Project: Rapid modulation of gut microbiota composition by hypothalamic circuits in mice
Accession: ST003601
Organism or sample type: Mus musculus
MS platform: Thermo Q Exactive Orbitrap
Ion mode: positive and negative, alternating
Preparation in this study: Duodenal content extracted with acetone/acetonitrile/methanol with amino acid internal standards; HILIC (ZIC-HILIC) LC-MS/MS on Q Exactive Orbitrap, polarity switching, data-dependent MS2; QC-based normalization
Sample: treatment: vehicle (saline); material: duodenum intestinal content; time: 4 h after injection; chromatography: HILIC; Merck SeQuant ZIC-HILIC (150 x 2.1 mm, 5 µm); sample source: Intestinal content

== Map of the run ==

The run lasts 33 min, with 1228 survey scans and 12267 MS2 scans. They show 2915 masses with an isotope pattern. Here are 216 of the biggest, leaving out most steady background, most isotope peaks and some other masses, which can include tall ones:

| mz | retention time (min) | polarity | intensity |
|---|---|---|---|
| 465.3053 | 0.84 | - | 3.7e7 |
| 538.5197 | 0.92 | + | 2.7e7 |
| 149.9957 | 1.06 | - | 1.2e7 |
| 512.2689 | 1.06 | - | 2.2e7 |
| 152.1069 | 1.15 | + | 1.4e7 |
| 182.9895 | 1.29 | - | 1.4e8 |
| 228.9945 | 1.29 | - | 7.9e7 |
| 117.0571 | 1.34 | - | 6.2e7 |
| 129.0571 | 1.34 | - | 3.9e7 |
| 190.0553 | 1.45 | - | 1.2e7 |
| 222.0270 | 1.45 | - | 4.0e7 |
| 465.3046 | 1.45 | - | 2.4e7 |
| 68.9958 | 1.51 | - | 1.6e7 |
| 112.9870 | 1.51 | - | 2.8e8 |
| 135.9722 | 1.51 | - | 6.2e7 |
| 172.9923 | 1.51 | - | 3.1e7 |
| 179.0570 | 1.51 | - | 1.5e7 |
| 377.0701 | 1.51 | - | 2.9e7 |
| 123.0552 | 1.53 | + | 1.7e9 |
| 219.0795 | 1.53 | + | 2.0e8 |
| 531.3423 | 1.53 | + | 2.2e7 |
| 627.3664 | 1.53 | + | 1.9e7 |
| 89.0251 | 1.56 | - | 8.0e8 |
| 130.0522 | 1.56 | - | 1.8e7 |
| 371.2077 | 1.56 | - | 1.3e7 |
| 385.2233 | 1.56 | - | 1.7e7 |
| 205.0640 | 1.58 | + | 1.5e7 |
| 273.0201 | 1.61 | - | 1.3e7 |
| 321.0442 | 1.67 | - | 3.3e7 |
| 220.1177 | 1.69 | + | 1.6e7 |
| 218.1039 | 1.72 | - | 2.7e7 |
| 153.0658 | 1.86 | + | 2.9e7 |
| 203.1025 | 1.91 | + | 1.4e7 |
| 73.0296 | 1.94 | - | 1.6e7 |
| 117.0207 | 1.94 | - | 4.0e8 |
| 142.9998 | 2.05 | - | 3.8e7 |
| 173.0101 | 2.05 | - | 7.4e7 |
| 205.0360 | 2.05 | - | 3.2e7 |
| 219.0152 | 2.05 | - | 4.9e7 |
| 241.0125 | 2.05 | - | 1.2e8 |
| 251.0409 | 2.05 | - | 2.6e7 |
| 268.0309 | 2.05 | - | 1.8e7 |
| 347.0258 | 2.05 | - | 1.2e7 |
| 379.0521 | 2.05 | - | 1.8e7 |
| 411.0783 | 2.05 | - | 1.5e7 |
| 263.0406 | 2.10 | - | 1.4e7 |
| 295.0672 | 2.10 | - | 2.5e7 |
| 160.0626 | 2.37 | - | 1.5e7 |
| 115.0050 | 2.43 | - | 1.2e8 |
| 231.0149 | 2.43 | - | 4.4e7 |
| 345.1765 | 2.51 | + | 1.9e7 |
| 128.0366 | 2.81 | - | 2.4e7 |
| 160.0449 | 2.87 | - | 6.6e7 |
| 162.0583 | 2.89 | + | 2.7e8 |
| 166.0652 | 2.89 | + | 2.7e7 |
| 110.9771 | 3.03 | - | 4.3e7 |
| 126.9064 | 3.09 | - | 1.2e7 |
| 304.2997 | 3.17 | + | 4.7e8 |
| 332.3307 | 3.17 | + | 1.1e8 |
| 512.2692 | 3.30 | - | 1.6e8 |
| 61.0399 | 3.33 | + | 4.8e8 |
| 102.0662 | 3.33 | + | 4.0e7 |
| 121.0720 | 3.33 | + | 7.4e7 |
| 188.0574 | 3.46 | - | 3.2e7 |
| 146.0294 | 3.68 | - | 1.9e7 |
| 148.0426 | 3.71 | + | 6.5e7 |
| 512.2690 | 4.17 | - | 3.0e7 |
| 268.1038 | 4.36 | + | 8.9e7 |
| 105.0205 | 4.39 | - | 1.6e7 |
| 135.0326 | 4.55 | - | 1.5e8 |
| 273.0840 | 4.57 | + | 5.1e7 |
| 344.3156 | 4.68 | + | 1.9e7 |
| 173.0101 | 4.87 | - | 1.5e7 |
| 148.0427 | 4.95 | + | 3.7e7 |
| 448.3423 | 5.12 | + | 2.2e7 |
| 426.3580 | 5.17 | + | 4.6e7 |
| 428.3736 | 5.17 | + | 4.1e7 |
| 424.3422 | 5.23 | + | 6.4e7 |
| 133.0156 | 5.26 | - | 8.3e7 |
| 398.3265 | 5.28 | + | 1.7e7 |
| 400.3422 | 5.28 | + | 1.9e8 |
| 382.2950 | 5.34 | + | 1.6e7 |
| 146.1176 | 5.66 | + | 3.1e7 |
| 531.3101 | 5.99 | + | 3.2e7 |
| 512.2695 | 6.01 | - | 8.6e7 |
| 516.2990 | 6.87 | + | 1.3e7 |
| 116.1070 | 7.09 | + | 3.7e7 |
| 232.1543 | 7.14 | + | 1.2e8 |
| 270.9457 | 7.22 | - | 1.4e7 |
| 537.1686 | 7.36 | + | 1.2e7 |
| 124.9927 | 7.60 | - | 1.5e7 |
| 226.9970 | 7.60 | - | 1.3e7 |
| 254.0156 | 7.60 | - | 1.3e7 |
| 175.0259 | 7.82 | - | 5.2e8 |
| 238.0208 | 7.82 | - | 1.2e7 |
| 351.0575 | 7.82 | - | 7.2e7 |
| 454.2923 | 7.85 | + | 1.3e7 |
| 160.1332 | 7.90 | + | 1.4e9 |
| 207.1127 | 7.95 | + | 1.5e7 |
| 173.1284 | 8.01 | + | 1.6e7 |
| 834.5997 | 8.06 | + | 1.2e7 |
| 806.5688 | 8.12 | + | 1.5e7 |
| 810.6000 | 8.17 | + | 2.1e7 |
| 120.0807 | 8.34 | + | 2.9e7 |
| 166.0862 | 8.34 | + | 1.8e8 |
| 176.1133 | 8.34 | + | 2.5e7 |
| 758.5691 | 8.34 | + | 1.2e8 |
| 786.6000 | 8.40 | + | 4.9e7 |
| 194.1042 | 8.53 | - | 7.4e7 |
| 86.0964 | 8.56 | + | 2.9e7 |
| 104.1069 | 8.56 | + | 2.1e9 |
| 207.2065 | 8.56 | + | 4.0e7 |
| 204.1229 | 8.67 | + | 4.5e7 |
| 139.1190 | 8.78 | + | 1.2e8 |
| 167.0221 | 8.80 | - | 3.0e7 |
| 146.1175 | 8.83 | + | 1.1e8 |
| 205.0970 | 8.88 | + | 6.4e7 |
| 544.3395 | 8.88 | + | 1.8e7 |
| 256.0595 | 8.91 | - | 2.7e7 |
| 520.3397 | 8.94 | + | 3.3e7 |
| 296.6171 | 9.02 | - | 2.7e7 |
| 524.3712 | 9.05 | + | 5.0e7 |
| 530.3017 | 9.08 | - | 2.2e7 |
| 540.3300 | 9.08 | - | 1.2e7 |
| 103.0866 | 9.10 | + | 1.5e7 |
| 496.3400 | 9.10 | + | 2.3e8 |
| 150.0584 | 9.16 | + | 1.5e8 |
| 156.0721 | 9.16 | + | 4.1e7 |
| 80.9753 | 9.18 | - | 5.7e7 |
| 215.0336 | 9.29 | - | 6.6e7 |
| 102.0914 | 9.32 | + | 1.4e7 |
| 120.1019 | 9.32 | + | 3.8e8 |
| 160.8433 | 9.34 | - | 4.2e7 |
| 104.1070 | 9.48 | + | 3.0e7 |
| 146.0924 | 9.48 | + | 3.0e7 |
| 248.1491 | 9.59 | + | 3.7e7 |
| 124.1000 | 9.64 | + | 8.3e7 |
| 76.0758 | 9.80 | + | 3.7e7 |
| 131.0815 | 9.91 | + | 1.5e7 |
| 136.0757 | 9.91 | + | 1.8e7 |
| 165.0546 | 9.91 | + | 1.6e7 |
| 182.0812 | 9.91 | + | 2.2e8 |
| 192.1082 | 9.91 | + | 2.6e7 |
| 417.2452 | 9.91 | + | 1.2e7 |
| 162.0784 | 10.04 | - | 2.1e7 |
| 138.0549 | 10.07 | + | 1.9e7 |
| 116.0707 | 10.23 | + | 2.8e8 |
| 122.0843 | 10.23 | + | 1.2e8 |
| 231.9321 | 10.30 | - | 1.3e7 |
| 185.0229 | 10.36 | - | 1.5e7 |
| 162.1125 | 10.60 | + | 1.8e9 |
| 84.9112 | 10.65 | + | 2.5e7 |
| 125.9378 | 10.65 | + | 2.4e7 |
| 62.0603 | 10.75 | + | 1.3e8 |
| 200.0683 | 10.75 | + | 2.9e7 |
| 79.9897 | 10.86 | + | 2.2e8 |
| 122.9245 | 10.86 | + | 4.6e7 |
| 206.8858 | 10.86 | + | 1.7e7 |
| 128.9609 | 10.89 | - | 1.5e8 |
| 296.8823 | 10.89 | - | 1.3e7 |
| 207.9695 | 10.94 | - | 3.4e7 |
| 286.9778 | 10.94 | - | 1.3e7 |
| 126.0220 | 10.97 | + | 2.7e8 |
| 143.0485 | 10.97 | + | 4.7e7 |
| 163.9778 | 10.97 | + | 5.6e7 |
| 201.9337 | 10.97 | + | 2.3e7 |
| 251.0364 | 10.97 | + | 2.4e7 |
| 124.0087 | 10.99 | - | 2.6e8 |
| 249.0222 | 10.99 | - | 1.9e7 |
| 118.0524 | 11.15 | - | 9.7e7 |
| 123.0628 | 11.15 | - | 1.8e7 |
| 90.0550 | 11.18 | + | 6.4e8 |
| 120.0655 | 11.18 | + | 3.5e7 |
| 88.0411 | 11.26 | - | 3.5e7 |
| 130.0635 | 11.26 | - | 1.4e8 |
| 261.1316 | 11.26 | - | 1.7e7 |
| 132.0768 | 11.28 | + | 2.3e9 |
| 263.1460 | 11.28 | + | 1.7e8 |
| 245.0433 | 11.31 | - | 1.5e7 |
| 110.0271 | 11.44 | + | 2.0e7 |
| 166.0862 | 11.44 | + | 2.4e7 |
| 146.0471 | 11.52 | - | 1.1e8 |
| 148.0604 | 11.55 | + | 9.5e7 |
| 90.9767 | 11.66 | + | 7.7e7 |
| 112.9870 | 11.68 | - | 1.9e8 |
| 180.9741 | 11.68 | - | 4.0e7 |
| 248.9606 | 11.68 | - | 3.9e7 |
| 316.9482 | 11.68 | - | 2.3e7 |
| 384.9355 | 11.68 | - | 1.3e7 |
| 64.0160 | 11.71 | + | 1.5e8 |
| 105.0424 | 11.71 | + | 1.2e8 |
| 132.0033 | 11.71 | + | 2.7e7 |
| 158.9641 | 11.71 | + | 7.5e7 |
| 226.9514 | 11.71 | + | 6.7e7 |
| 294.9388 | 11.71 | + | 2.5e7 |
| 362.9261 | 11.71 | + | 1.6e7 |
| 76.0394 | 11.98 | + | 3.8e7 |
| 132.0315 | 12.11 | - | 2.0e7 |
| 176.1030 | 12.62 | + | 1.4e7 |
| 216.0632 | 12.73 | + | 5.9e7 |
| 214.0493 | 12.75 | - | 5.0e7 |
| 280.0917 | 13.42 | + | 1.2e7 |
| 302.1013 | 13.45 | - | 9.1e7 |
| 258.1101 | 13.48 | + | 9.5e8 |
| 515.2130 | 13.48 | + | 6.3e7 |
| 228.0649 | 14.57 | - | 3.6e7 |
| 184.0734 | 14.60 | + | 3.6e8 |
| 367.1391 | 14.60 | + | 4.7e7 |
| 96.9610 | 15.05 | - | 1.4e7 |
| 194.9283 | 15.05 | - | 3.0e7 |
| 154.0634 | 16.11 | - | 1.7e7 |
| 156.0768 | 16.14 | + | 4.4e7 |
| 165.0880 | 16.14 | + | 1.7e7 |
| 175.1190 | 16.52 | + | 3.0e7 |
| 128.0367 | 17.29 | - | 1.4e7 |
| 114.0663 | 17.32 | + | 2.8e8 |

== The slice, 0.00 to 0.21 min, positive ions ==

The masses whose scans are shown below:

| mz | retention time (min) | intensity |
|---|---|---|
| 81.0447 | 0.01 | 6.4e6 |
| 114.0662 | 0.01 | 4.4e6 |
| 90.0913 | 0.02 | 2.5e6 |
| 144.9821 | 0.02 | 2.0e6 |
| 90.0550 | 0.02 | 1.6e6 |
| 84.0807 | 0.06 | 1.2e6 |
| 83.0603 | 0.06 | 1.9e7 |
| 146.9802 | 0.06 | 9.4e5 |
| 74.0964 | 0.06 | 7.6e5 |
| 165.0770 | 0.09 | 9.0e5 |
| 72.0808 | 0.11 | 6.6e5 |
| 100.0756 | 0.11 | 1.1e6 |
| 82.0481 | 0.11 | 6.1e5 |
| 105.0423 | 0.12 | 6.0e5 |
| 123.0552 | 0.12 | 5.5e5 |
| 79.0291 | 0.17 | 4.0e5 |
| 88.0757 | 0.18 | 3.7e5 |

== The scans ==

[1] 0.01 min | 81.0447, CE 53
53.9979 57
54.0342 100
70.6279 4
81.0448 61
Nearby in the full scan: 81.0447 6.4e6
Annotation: Ion C4H5N2+, likely [M+H]+ of C4H4N2; structure open. Confidence 0.88.
Ranked candidates for C4H4N2 [M+H]+:
  Pyrimidine, c1cncnc1 (0.15)
  Pyridazine, c1ccnnc1 (0.07)
  Pyrazine, c1cnccn1 (0.07)
  not listed (0.71)
Assigned peaks:
  54.0342 = C3H4N+ (HCN lost)
  81.0448 = C4H5N2+ (precursor)

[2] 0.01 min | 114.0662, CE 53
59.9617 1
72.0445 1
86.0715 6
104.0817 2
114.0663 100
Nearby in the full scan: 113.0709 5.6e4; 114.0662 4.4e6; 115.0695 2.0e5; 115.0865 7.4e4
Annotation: [M+H]+ of C4H7N3O, probably Creatinine, CN1CC(=O)NC1=N. Confidence 0.71.
Ranked candidates:
  Creatinine, CN1CC(=O)NC1=N as [M+H]+ (0.71)
  Creatine, CN(CC(=O)O)C(=N)N as [M+H-H2O]+ (0.05)
  not listed (0.24)
Assigned peaks:
  72.0445 = C3H6NO+ (CH2N2 lost)
  86.0715 = C3H8N3+ (CO lost)
  114.0663 = C4H8N3O+ (precursor)

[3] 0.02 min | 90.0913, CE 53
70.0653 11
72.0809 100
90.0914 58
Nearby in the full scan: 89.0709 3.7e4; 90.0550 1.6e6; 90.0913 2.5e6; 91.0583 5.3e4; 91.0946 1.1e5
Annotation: [M+H]+ of C4H11NO, probably Dimethylethanolamine, CN(C)CCO. Confidence 0.77.
Ranked candidates for C4H11NO [M+H]+:
  Dimethylethanolamine, CN(C)CCO (0.77)
  not listed (0.23)
Assigned peaks:
  72.0809 = C4H10N+ (H2O lost)
  90.0914 = C4H12NO+ (precursor)

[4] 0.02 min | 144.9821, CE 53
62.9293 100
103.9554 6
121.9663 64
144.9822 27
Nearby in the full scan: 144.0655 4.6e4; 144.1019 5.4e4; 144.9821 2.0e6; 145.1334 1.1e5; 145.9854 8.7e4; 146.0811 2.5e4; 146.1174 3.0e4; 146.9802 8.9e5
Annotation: Reads as inorganic or metal-containing ion. Confidence 0.80.

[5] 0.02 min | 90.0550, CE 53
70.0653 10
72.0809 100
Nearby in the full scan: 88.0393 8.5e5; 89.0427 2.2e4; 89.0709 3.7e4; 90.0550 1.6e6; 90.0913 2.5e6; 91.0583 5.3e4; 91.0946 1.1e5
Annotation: Ion formula C3H8NO2+; adduct and structure open. Much of the strong signal is not assigned to this ion. The spectrum may be mixed.

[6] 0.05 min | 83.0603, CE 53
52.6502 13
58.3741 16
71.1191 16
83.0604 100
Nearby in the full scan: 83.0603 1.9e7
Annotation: Ion formula C4H7N2+; adduct and structure open. This scan alone may not settle the call.

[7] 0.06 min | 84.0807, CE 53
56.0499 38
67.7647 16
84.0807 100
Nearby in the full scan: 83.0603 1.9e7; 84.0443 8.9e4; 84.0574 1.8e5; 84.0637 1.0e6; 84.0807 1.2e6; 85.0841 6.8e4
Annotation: Ion formula C5H10N+; adduct and structure open. This scan alone may not settle the call. Confidence 0.98. The spectrum may be mixed.
Ranked candidates for C5H11NO [M+H-H2O]+:
  N-Butylformamide, CCCCNC=O (0.14)
  Pentanamide, CCCCC(N)=O (0.03)
  not listed (0.83)
Assigned peaks:
  56.0499 = C3H6N+ (C2H4 lost)
  84.0807 = C5H10N+ (precursor)

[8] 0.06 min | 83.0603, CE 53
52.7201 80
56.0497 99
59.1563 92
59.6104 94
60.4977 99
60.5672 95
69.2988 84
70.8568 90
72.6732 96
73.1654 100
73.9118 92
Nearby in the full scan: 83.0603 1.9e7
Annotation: Ion formula C4H7N2+; adduct and structure open. This scan alone may not settle the call. Much of the strong signal is not assigned to this ion.

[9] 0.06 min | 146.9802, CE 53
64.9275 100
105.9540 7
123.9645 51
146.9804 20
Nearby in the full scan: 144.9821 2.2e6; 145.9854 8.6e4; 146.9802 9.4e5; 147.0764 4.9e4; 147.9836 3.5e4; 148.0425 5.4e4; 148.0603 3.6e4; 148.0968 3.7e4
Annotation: Reads as inorganic or metal-containing ion. Confidence 0.80.

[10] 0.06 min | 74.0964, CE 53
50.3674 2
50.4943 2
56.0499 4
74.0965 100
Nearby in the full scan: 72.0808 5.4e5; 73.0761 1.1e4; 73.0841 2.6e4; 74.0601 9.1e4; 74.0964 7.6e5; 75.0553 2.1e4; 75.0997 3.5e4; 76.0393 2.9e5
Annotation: Ion formula C4H12N+; adduct and structure open. This scan alone may not settle the call.

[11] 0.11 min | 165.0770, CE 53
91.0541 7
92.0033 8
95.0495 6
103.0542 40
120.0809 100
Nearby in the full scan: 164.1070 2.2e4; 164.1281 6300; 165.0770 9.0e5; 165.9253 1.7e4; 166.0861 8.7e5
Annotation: Ion formula C7H9N4O+; adduct and structure open. This scan alone may not settle the call. Much of the strong signal is not assigned to this ion.

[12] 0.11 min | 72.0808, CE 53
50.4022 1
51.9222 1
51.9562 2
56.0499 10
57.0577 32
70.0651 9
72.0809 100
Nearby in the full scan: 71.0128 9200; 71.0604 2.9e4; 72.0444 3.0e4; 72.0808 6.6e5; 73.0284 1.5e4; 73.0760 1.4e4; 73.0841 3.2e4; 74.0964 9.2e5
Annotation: Ion formula C4H10N+; adduct and structure open. May be an in-source fragment. Confidence 1.00.
Assigned peaks:
  56.0499 = C3H6N+ (CH4 lost)
  72.0809 = C4H10N+ (precursor)

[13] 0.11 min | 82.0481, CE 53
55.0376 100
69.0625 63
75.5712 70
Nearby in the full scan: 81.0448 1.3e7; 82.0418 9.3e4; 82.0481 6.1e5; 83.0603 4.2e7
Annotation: Ion formula C4H5N2+; adduct and structure open. What was isolated is the M+1 isotope of that ion.

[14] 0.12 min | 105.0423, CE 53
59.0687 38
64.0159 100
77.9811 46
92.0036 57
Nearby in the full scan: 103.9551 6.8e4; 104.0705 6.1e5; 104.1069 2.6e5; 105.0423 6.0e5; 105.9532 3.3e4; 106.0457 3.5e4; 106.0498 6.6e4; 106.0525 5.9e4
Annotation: Best ion formula, uncertain: C4H6N2Na+. Much of the strong signal is not assigned to this ion.

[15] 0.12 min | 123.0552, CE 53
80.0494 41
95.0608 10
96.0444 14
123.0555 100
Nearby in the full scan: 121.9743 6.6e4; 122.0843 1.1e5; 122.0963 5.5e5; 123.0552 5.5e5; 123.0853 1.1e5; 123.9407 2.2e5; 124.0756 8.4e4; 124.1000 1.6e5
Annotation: [M+H]+ of C6H6N2O, probably Nicotinamide, NC(=O)c1cccnc1. Confidence 0.89.
Ranked candidates for C6H6N2O [M+H]+:
  Nicotinamide, NC(=O)c1cccnc1 (0.89)
  Isonicotinamide, NC(=O)c1ccncc1 (0.04)
  not listed (0.07)
Assigned peaks:
  80.0494 = C5H6N+ (HNCO lost)
  95.0608 = C5H7N2+ (CO lost)
  96.0444 = C5H6NO+ (HCN lost)
  123.0555 = C6H7N2O+ (precursor)

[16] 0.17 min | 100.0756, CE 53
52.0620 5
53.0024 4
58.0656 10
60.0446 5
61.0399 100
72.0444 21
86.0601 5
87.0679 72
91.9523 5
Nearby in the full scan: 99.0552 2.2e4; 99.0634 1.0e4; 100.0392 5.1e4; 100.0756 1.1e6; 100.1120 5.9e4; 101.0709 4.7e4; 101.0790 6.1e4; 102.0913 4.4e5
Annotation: Ion formula C5H10NO+; adduct and structure open. Much of the strong signal is not assigned to this ion.

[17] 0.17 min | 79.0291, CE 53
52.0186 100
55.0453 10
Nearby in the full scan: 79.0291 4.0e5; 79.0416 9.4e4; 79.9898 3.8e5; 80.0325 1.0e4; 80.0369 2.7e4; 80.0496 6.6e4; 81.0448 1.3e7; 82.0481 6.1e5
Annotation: Ion C4H3N2+, likely [M+H]+ of C4H2N2; structure open. This scan alone may not settle the call. Confidence 0.81.
Assigned peaks:
  52.0186 = C3H2N+ (HCN lost)

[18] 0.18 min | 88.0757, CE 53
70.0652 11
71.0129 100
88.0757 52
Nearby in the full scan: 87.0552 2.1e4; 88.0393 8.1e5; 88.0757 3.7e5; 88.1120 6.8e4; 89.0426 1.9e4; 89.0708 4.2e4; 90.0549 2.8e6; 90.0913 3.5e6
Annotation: Ion C4H10NO+, likely [M+H]+ of C4H9NO; structure open. Much of the strong signal is not assigned to this ion. The spectrum may be mixed.

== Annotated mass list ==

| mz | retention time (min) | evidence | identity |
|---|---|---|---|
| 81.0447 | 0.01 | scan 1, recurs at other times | probably C4H4N2 [M+H]+ (perhaps background, or a peak's tail) |
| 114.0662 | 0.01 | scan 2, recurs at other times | likely Creatinine, C4H7N3O [M+H]+ (perhaps background, or a peak's tail) |
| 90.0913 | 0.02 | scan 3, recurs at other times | likely Dimethylethanolamine, C4H11NO [M+H]+ (perhaps background, or a peak's tail) |
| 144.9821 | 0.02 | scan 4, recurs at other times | probably an inorganic or metal-containing ion (perhaps background, or a peak's tail) |
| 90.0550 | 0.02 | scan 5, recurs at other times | probably C3H8NO2+ (the spectrum may be mixed) (perhaps background, or a peak's tail) |
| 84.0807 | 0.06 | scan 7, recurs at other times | probably C5H10N+ (the spectrum may be mixed) (perhaps background, or a peak's tail) |
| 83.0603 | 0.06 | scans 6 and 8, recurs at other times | probably C4H7N2+ (perhaps background, or a peak's tail) |
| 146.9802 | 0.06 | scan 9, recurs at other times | probably an inorganic or metal-containing ion (perhaps background, or a peak's tail) |
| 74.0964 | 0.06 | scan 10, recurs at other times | probably C4H12N+ (perhaps background, or a peak's tail) |
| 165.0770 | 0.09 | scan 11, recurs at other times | probably C7H9N4O+ (the spectrum may be mixed) (perhaps background, or a peak's tail) |
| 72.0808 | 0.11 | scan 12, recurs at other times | C4H10N+ (perhaps background, or a peak's tail) |
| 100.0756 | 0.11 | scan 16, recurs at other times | probably C5H10NO+ (the spectrum may be mixed) (perhaps background, or a peak's tail) |
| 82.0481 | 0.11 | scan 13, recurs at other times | perhaps an isotope peak of C4H5N2+ (perhaps background, or a peak's tail) |
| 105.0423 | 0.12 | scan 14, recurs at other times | tentatively C4H6N2Na+ (the spectrum may be mixed) (perhaps background, or a peak's tail) |
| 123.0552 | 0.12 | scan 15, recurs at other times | likely Nicotinamide, C6H6N2O [M+H]+ (perhaps background, or a peak's tail) |
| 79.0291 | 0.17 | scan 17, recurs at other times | probably C4H2N2 [M+H]+ (perhaps background, or a peak's tail) |
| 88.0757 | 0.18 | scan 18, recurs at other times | probably C4H9NO [M+H]+ (the spectrum may be mixed) (perhaps background, or a peak's tail) |